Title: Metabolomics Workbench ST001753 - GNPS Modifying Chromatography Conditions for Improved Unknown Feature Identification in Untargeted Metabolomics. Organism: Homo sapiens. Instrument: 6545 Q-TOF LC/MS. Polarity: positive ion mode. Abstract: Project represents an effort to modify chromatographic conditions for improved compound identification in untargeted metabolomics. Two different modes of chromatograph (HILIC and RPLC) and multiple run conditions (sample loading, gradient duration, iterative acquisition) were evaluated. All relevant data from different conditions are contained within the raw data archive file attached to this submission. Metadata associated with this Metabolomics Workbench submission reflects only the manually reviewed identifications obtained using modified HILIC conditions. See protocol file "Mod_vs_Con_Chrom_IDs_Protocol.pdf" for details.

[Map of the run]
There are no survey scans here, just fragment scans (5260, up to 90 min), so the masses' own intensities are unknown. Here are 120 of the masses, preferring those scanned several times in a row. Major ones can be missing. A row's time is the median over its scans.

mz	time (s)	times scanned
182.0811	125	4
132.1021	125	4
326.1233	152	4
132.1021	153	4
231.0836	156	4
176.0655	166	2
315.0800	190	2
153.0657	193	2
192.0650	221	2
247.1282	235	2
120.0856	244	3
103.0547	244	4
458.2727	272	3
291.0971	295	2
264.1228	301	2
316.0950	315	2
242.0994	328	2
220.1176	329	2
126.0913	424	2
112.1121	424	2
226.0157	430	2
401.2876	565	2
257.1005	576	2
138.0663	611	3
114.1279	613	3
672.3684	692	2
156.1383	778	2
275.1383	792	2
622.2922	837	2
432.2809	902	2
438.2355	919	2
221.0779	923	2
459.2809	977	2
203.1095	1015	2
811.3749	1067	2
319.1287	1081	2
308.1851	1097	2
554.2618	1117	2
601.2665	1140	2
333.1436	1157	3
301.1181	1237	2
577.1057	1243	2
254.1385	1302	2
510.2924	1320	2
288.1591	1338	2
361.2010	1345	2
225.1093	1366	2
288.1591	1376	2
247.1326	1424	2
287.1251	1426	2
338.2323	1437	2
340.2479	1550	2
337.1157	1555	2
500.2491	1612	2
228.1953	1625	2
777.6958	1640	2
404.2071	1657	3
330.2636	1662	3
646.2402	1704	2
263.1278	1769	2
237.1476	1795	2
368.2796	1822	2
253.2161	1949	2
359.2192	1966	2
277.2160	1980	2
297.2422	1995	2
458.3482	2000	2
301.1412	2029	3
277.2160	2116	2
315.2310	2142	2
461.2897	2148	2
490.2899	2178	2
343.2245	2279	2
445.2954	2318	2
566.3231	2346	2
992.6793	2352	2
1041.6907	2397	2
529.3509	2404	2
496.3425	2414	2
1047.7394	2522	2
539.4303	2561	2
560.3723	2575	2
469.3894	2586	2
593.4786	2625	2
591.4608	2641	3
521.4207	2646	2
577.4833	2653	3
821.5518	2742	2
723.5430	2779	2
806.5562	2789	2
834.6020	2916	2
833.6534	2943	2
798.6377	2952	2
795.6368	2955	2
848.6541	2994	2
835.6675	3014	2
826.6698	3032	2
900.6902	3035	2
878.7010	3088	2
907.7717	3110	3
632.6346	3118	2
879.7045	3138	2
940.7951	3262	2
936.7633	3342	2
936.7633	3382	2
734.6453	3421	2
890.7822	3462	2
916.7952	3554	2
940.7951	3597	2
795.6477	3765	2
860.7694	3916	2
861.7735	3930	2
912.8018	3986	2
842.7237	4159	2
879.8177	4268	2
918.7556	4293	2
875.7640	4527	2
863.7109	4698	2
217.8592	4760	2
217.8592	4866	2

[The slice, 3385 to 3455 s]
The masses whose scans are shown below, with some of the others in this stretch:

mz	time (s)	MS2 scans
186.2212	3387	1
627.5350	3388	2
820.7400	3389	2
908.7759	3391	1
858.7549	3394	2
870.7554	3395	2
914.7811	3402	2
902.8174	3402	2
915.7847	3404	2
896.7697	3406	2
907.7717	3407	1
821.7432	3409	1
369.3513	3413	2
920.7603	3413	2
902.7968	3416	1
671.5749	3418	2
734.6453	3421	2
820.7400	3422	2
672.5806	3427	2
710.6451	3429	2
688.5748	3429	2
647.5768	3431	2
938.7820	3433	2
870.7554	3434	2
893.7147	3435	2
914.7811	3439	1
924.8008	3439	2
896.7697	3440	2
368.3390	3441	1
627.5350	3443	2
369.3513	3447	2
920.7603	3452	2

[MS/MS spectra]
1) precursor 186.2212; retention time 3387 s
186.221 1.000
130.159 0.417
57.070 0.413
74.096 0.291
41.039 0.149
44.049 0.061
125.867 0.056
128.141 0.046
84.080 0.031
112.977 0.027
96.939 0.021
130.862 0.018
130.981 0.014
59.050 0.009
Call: Ion formula C12H28N+; adduct and structure open. Class: Organonitrogen compounds.
Annotated peaks: 41.039 = C3H5+; 44.049 = C2H6N+; 57.070 = C4H9+; 74.096 = C4H12N+; 130.159 = C8H20N+; 186.221 = C12H28N+ (precursor)

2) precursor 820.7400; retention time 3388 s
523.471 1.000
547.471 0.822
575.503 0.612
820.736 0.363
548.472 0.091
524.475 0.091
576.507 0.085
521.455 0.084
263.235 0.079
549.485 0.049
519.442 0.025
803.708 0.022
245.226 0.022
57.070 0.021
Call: Level 3: TG 48:2 | C51H94O6 | [M+NH4]+.
Annotated peaks: 263.235 = C18H31O+; 521.455 = C33H61O4+; 523.471 = C33H63O4+; 547.471 = C35H63O4+; 549.485 = C35H65O4+; 575.503 = C37H67O4+; 820.736 = C51H98NO6+ (precursor)

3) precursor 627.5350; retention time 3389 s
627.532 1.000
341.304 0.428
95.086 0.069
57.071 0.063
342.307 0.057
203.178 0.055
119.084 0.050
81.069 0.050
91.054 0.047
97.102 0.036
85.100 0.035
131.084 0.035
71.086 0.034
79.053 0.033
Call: Tentative composition C41H71O4+.
Annotated peaks: 57.071 = C4H9+; 71.086 = C5H11+; 79.053 = C6H7+; 81.069 = C6H9+; 85.100 = C6H13+; 91.054 = C7H7+; 95.086 = C7H11+; 97.102 = C7H13+; 341.304 = C21H41O3+; 627.532 = C41H71O4+ (precursor)

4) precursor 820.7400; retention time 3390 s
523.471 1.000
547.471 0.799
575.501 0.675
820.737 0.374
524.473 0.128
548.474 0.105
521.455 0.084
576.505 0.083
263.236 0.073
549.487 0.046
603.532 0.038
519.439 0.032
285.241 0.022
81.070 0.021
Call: Level 3: TG 48:2 | C51H94O6 | [M+NH4]+.
Annotated peaks: 263.236 = C18H31O+; 521.455 = C33H61O4+; 523.471 = C33H63O4+; 547.471 = C35H63O4+; 549.487 = C35H65O4+; 575.501 = C37H67O4+; 820.737 = C51H98NO6+ (precursor)

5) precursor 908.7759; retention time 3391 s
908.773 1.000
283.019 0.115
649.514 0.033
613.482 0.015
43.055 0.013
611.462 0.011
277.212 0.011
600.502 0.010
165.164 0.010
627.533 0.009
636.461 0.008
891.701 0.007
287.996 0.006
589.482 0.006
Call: By mass alone: 165.164 C12H21+, 43.055 C3H7+. Formula: undetermined. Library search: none.

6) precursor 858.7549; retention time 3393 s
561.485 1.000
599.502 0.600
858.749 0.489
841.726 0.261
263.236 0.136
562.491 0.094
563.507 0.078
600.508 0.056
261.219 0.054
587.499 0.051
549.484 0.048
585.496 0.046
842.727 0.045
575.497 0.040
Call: [M+NH4]+ of TG 51:4, C54H96O6 (rule-based lipid annotation).
Annotated peaks: 263.236 = C18H31O+; 561.485 = C36H65O4+; 599.502 = C39H67O4+; 841.726 = C54H97O6+; 858.749 = C54H100NO6+ (precursor)

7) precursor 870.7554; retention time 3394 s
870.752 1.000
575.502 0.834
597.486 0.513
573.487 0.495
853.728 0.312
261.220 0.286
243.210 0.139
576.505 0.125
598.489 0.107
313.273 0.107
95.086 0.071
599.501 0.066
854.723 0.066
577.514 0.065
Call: [M+NH4]+ of TG 52:5, C55H96O6 (rule-based lipid annotation). Sum composition; the individual chains are not resolved.
Annotated peaks: 95.086 = C7H11+; 243.210 = C18H27+; 261.220 = C18H29O+; 313.273 = C19H37O3+; 573.487 = C37H65O4+; 575.502 = C37H67O4+; 597.486 = C39H65O4+; 599.501 = C39H67O4+; 853.728 = C55H97O6+; 854.723 = C54H96NO6+; 870.752 = C55H100NO6+ (precursor)

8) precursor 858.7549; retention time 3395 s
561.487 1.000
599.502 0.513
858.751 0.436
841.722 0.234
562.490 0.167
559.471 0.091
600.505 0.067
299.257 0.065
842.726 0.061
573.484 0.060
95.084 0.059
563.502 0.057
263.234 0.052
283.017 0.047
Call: [M+NH4]+ of TG 51:4, C54H96O6 (rule-based lipid annotation).
Annotated peaks: 95.084 = C7H11+; 299.257 = C18H35O3+; 559.471 = C36H63O4+; 561.487 = C36H65O4+; 563.502 = C36H67O4+; 573.484 = C37H65O4+; 599.502 = C39H67O4+; 841.722 = C54H97O6+; 858.751 = C54H100NO6+ (precursor)

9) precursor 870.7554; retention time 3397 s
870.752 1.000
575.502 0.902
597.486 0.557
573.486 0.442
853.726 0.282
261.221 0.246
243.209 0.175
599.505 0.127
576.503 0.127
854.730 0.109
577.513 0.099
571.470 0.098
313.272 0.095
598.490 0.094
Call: Lipid: TG 52:5 (C55H96O6, [M+NH4]+).
Annotated peaks: 261.221 = C18H29O+; 313.272 = C19H37O3+; 571.470 = C37H63O4+; 573.486 = C37H65O4+; 575.502 = C37H67O4+; 597.486 = C39H65O4+; 599.505 = C39H67O4+; 853.726 = C55H97O6+; 870.752 = C55H100NO6+ (precursor)

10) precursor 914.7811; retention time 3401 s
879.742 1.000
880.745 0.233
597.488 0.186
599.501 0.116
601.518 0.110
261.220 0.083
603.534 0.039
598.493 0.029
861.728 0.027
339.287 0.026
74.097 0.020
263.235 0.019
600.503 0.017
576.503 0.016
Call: Tentative composition C57H104NO7+.
Annotated peaks: 261.220 = C18H29O+; 597.488 = C39H65O4+; 599.501 = C39H67O4+; 601.518 = C39H69O4+; 879.742 = C57H99O6+

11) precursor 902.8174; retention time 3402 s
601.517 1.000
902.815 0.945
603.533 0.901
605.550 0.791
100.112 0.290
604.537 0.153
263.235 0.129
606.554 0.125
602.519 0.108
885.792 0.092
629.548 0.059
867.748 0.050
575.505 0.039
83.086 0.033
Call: Ion formula C57H108NO6+; adduct and structure open. Class: Glycerolipids.
Annotated peaks: 263.235 = C18H31O+; 601.517 = C39H69O4+; 603.533 = C39H71O4+; 605.550 = C39H73O4+; 629.548 = C41H73O4+; 885.792 = C57H105O6+; 902.815 = C57H108NO6+ (precursor)

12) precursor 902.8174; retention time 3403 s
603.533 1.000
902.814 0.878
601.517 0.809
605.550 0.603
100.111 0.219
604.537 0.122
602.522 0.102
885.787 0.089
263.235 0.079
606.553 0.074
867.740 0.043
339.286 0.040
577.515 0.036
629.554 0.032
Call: Ion formula C57H108NO6+; adduct and structure open. Class: Glycerolipids.
Annotated peaks: 263.235 = C18H31O+; 601.517 = C39H69O4+; 603.533 = C39H71O4+; 605.550 = C39H73O4+; 885.787 = C57H105O6+; 902.814 = C57H108NO6+ (precursor)

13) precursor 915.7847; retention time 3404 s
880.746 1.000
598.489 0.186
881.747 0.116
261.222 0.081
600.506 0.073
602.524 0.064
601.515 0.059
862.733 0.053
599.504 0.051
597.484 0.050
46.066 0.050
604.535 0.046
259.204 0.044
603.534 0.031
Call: Tentative composition C57H104NO7+.

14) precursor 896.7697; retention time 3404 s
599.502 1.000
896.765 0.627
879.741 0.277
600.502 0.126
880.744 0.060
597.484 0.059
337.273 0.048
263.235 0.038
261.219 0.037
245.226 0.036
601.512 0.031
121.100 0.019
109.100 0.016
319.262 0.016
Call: [M+NH4]+ of TG 54:6, C57H98O6 (rule-based lipid annotation).
Annotated peaks: 337.273 = C21H37O3+; 597.484 = C39H65O4+; 599.502 = C39H67O4+; 879.741 = C57H99O6+; 896.765 = C57H102NO6+ (precursor)

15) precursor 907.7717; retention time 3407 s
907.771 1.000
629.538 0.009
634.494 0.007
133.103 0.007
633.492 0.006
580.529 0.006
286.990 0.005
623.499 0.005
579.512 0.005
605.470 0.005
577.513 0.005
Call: Ion formula C57H104NaO6+; adduct and structure open. Another ion of the same compound would help confirm this.

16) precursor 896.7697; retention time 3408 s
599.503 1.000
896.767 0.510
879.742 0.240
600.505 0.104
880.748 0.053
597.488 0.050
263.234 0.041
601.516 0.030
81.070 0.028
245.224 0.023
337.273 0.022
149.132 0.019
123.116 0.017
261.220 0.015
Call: [M+NH4]+ of TG 54:6, C57H98O6 (rule-based lipid annotation).
Annotated peaks: 597.488 = C39H65O4+; 599.503 = C39H67O4+; 879.742 = C57H99O6+; 896.767 = C57H102NO6+ (precursor)

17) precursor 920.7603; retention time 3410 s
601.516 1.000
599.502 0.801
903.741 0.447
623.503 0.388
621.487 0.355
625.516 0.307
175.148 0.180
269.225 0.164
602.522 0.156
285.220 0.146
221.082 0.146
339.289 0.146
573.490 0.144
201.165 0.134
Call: Formula: undetermined. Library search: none.

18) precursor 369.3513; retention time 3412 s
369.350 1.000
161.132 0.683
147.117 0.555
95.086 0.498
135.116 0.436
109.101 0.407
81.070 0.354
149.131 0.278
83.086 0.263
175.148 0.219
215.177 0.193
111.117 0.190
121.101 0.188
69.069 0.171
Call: Ion formula C27H45+; adduct and structure open. Class: Steroids and steroid derivatives.
Annotated peaks: 69.069 = C5H9+; 81.070 = C6H9+; 83.086 = C6H11+; 95.086 = C7H11+; 109.101 = C8H13+; 111.117 = C8H15+; 121.101 = C9H13+; 135.116 = C10H15+; 147.117 = C11H15+; 149.131 = C11H17+; 161.132 = C12H17+; 175.148 = C13H19+; 369.350 = C27H45+ (precursor)

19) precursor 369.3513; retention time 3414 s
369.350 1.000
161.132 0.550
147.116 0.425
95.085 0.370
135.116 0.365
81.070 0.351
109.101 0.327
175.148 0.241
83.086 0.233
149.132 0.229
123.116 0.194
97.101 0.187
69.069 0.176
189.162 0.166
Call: Ion formula C27H45+; adduct and structure open. Class: Steroids and steroid derivatives.
Annotated peaks: 69.069 = C5H9+; 81.070 = C6H9+; 83.086 = C6H11+; 95.085 = C7H11+; 97.101 = C7H13+; 109.101 = C8H13+; 123.116 = C9H15+; 135.116 = C10H15+; 147.116 = C11H15+; 149.132 = C11H17+; 161.132 = C12H17+; 175.148 = C13H19+; 189.162 = C14H21+; 369.350 = C27H45+ (precursor)

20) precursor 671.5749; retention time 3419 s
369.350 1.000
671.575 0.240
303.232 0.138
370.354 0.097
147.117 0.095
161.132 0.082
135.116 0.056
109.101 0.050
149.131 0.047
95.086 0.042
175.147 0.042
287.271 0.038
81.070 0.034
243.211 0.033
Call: Tentatively the lipid CE 20:5 (C47H74O2, [M+H]+). This scan alone may not settle the call.
Annotated peaks: 95.086 = C7H11+; 109.101 = C8H13+; 135.116 = C10H15+; 147.117 = C11H15+; 149.131 = C11H17+; 161.132 = C12H17+; 175.147 = C13H19+; 303.232 = C20H31O2+; 369.350 = C27H45+; 671.575 = C47H75O2+ (precursor)

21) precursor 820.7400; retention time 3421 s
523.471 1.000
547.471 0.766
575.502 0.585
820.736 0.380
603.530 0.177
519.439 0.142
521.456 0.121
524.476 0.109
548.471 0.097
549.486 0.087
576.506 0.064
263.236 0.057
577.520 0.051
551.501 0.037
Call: Level 3: TG 48:2 | C51H94O6 | [M+NH4]+.
Annotated peaks: 263.236 = C18H31O+; 519.439 = C33H59O4+; 521.456 = C33H61O4+; 523.471 = C33H63O4+; 547.471 = C35H63O4+; 549.486 = C35H65O4+; 575.502 = C37H67O4+; 577.520 = C37H69O4+; 820.736 = C51H98NO6+ (precursor)

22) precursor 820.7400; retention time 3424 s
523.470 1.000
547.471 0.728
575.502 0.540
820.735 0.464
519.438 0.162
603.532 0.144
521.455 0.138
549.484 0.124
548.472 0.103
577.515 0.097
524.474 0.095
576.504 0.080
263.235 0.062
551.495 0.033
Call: triacylglycerol; TG 48:2; C51H94O6; [M+NH4]+.
Annotated peaks: 263.235 = C18H31O+; 519.438 = C33H59O4+; 521.455 = C33H61O4+; 523.470 = C33H63O4+; 547.471 = C35H63O4+; 549.484 = C35H65O4+; 575.502 = C37H67O4+; 603.532 = C39H71O4+; 820.735 = C51H98NO6+ (precursor)

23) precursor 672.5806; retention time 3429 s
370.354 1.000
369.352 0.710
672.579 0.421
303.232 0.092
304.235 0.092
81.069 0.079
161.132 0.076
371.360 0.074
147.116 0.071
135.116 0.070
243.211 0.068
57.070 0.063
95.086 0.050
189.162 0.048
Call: By mass alone: 161.132 C12H17+, 147.116 C11H15+, 135.116 C10H15+, 81.069 C6H9+, 57.070 C4H9+. Formula: undetermined. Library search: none.

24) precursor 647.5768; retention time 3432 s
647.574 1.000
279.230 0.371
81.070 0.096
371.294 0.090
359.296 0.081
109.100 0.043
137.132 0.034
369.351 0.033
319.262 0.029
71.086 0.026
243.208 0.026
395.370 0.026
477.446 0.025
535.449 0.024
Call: Tentative composition C45H75O2+. Class: Steroids and steroid derivatives.
Annotated peaks: 71.086 = C5H11+; 81.070 = C6H9+; 137.132 = C10H17+; 279.230 = C18H31O2+; 319.262 = C21H35O2+; 369.351 = C27H45+; 371.294 = C25H39O2+; 477.446 = C35H57+; 535.449 = C37H59O2+; 647.574 = C45H75O2+ (precursor)

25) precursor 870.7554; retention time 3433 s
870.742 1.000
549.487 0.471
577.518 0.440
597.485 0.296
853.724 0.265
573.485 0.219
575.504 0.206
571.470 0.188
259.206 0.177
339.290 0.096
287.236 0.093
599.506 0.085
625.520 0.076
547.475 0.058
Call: Ion formula C55H100NO6+; adduct and structure open. Class: Glycerolipids.
Annotated peaks: 259.206 = C18H27O+; 287.236 = C20H31O+; 339.290 = C24H37N+•; 549.487 = C35H65O4+; 571.470 = C37H63O4+; 573.485 = C37H65O4+; 575.504 = C37H67O4+; 577.518 = C37H69O4+; 597.485 = C39H65O4+; 625.520 = C41H69O4+; 853.724 = C55H97O6+; 870.742 = C55H100NO6+ (precursor)

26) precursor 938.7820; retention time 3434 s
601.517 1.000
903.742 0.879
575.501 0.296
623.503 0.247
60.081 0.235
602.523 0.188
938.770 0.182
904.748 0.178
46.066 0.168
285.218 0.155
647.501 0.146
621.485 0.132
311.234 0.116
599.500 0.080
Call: Tentative composition C59H104NO7+.
Annotated peaks: 575.501 = C37H67O4+; 599.500 = C39H67O4+; 601.517 = C39H69O4+; 621.485 = C41H65O4+; 623.503 = C41H67O4+; 903.742 = C59H99O6+; 938.770 = C59H104NO7+ (precursor)

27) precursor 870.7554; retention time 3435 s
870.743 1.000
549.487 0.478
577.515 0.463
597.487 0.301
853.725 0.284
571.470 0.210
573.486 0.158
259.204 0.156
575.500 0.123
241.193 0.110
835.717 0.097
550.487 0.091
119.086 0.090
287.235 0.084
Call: [M+NH4]+ of TG 52:5, C55H96O6 (rule-based lipid annotation).
Annotated peaks: 119.086 = C9H11+; 259.204 = C18H27O+; 549.487 = C35H65O4+; 571.470 = C37H63O4+; 573.486 = C37H65O4+; 575.500 = C37H67O4+; 577.515 = C37H69O4+; 597.487 = C39H65O4+; 835.717 = C55H95O5+; 853.725 = C55H97O6+; 870.743 = C55H100NO6+ (precursor)

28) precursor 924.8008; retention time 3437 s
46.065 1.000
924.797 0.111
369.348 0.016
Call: Tentative composition C59H106NO6+.

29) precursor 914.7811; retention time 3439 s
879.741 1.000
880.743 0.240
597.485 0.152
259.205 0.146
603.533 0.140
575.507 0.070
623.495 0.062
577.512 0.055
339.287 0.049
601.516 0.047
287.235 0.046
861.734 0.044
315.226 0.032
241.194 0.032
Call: C57H104NO7+; most likely C57H100O7 as [M+NH4]+. No structure assigned. Class: Glycerolipids.
Annotated peaks: 259.205 = C18H27O+; 287.235 = C20H31O+; 597.485 = C39H65O4+; 601.516 = C39H69O4+; 603.533 = C39H71O4+; 861.734 = C57H97O5+; 879.741 = C57H99O6+

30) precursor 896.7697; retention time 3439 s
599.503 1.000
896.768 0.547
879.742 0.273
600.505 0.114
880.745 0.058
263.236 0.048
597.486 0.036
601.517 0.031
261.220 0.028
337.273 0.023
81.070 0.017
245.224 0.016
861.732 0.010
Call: Lipid: TG 54:6 (C57H98O6, [M+NH4]+).
Annotated peaks: 263.236 = C18H31O+; 599.503 = C39H67O4+; 879.742 = C57H99O6+; 896.768 = C57H102NO6+ (precursor)

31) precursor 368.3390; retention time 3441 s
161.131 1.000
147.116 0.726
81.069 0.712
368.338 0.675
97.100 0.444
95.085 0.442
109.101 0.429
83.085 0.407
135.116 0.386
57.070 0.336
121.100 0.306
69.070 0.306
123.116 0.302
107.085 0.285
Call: By mass alone: 161.131 C12H17+, 147.116 C11H15+, 135.116 C10H15+, 123.116 C9H15+, 109.101 C8H13+, 107.085 C8H11+, 97.100 C7H13+, 95.085 C7H11+, 83.085 C6H11+, 81.069 C6H9+, 69.070 C5H9+, 57.070 C4H9+. Formula: undetermined. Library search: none.

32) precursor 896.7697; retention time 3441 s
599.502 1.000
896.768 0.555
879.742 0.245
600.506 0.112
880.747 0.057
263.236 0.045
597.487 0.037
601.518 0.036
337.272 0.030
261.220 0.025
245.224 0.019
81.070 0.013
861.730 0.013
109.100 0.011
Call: triacylglycerol; TG 54:6; C57H98O6; [M+NH4]+.
Annotated peaks: 263.236 = C18H31O+; 599.502 = C39H67O4+; 879.742 = C57H99O6+; 896.768 = C57H102NO6+ (precursor)

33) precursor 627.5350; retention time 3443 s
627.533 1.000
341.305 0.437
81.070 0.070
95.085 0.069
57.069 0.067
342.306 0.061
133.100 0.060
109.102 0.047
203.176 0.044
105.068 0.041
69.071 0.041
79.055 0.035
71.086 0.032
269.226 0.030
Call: Tentative composition C41H71O4+.
Annotated peaks: 57.069 = C4H9+; 71.086 = C5H11+; 79.055 = C6H7+; 81.070 = C6H9+; 95.085 = C7H11+; 133.100 = C10H13+; 269.226 = C20H29+; 341.305 = C21H41O3+; 627.533 = C41H71O4+ (precursor)

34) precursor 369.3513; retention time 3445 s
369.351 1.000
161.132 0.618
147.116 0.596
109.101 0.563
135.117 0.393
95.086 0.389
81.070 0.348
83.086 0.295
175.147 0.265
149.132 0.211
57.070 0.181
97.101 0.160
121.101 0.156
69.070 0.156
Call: Ion formula C27H45+; adduct and structure open. Class: Steroids and steroid derivatives.
Annotated peaks: 57.070 = C4H9+; 69.070 = C5H9+; 81.070 = C6H9+; 83.086 = C6H11+; 95.086 = C7H11+; 97.101 = C7H13+; 109.101 = C8H13+; 121.101 = C9H13+; 135.117 = C10H15+; 147.116 = C11H15+; 149.132 = C11H17+; 161.132 = C12H17+; 175.147 = C13H19+; 369.351 = C27H45+ (precursor)

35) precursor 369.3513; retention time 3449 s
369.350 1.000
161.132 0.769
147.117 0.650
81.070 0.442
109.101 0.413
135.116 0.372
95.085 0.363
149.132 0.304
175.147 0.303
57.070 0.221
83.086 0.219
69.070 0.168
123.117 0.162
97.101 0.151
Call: Ion formula C27H45+; adduct and structure open. Class: Steroids and steroid derivatives.
Annotated peaks: 57.070 = C4H9+; 69.070 = C5H9+; 81.070 = C6H9+; 83.086 = C6H11+; 95.085 = C7H11+; 97.101 = C7H13+; 109.101 = C8H13+; 123.117 = C9H15+; 135.116 = C10H15+; 147.117 = C11H15+; 149.132 = C11H17+; 161.132 = C12H17+; 175.147 = C13H19+; 369.350 = C27H45+ (precursor)

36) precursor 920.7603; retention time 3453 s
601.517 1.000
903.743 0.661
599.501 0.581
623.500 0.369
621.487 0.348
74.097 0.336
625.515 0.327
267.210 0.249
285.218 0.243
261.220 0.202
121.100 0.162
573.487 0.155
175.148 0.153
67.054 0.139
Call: By mass alone: 74.097 C4H12N+, 67.054 C5H7+. Formula: undetermined. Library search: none.

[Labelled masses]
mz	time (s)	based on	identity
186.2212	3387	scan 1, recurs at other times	C12H28N+ (perhaps background, or a peak's tail)
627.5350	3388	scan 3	tentatively C41H71O4+
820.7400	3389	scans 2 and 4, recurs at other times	TG 48:2, C51H94O6 [M+NH4]+ (perhaps background, or a peak's tail)
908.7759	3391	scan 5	unassigned
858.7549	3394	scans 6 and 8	TG 51:4, C54H96O6 [M+NH4]+
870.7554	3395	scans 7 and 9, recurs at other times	TG 52:5, C55H96O6 [M+NH4]+ (perhaps background, or a peak's tail)
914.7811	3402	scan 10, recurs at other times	tentatively C57H104NO7+ (perhaps background, or a peak's tail)
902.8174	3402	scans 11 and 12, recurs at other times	C57H108NO6+ (perhaps background, or a peak's tail)
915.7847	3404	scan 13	perhaps an isotope peak of C57H104NO7+
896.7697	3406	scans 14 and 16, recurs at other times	TG 54:6, C57H98O6 [M+NH4]+ (perhaps background, or a peak's tail)
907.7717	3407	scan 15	probably C57H104NaO6+
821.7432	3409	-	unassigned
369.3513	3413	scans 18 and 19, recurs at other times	C27H45+ (perhaps background, or a peak's tail)
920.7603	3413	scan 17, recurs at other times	unassigned (perhaps background, or a peak's tail)
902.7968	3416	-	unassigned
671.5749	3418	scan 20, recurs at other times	tentatively CE 20:5, C47H74O2 [M+H]+ (perhaps background, or a peak's tail)
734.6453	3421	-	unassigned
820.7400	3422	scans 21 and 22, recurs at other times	TG 48:2, C51H94O6 [M+NH4]+ (perhaps background, or a peak's tail)
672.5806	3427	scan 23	unassigned
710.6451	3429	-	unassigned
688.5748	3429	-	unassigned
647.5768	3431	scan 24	tentatively C45H75O2+
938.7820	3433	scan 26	tentatively C59H104NO7+
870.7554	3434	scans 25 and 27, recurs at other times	TG 52:5, C55H96O6 [M+NH4]+ (perhaps background, or a peak's tail)
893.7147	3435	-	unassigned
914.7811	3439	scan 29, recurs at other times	probably C57H100O7 [M+NH4]+ (perhaps background, or a peak's tail)
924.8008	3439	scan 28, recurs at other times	tentatively C59H106NO6+ (perhaps background, or a peak's tail)
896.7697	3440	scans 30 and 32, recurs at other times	TG 54:6, C57H98O6 [M+NH4]+ (perhaps background, or a peak's tail)
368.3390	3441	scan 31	unassigned
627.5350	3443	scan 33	tentatively C41H71O4+
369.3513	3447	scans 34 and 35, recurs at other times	C27H45+ (perhaps background, or a peak's tail)
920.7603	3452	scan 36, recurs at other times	unassigned (perhaps background, or a peak's tail)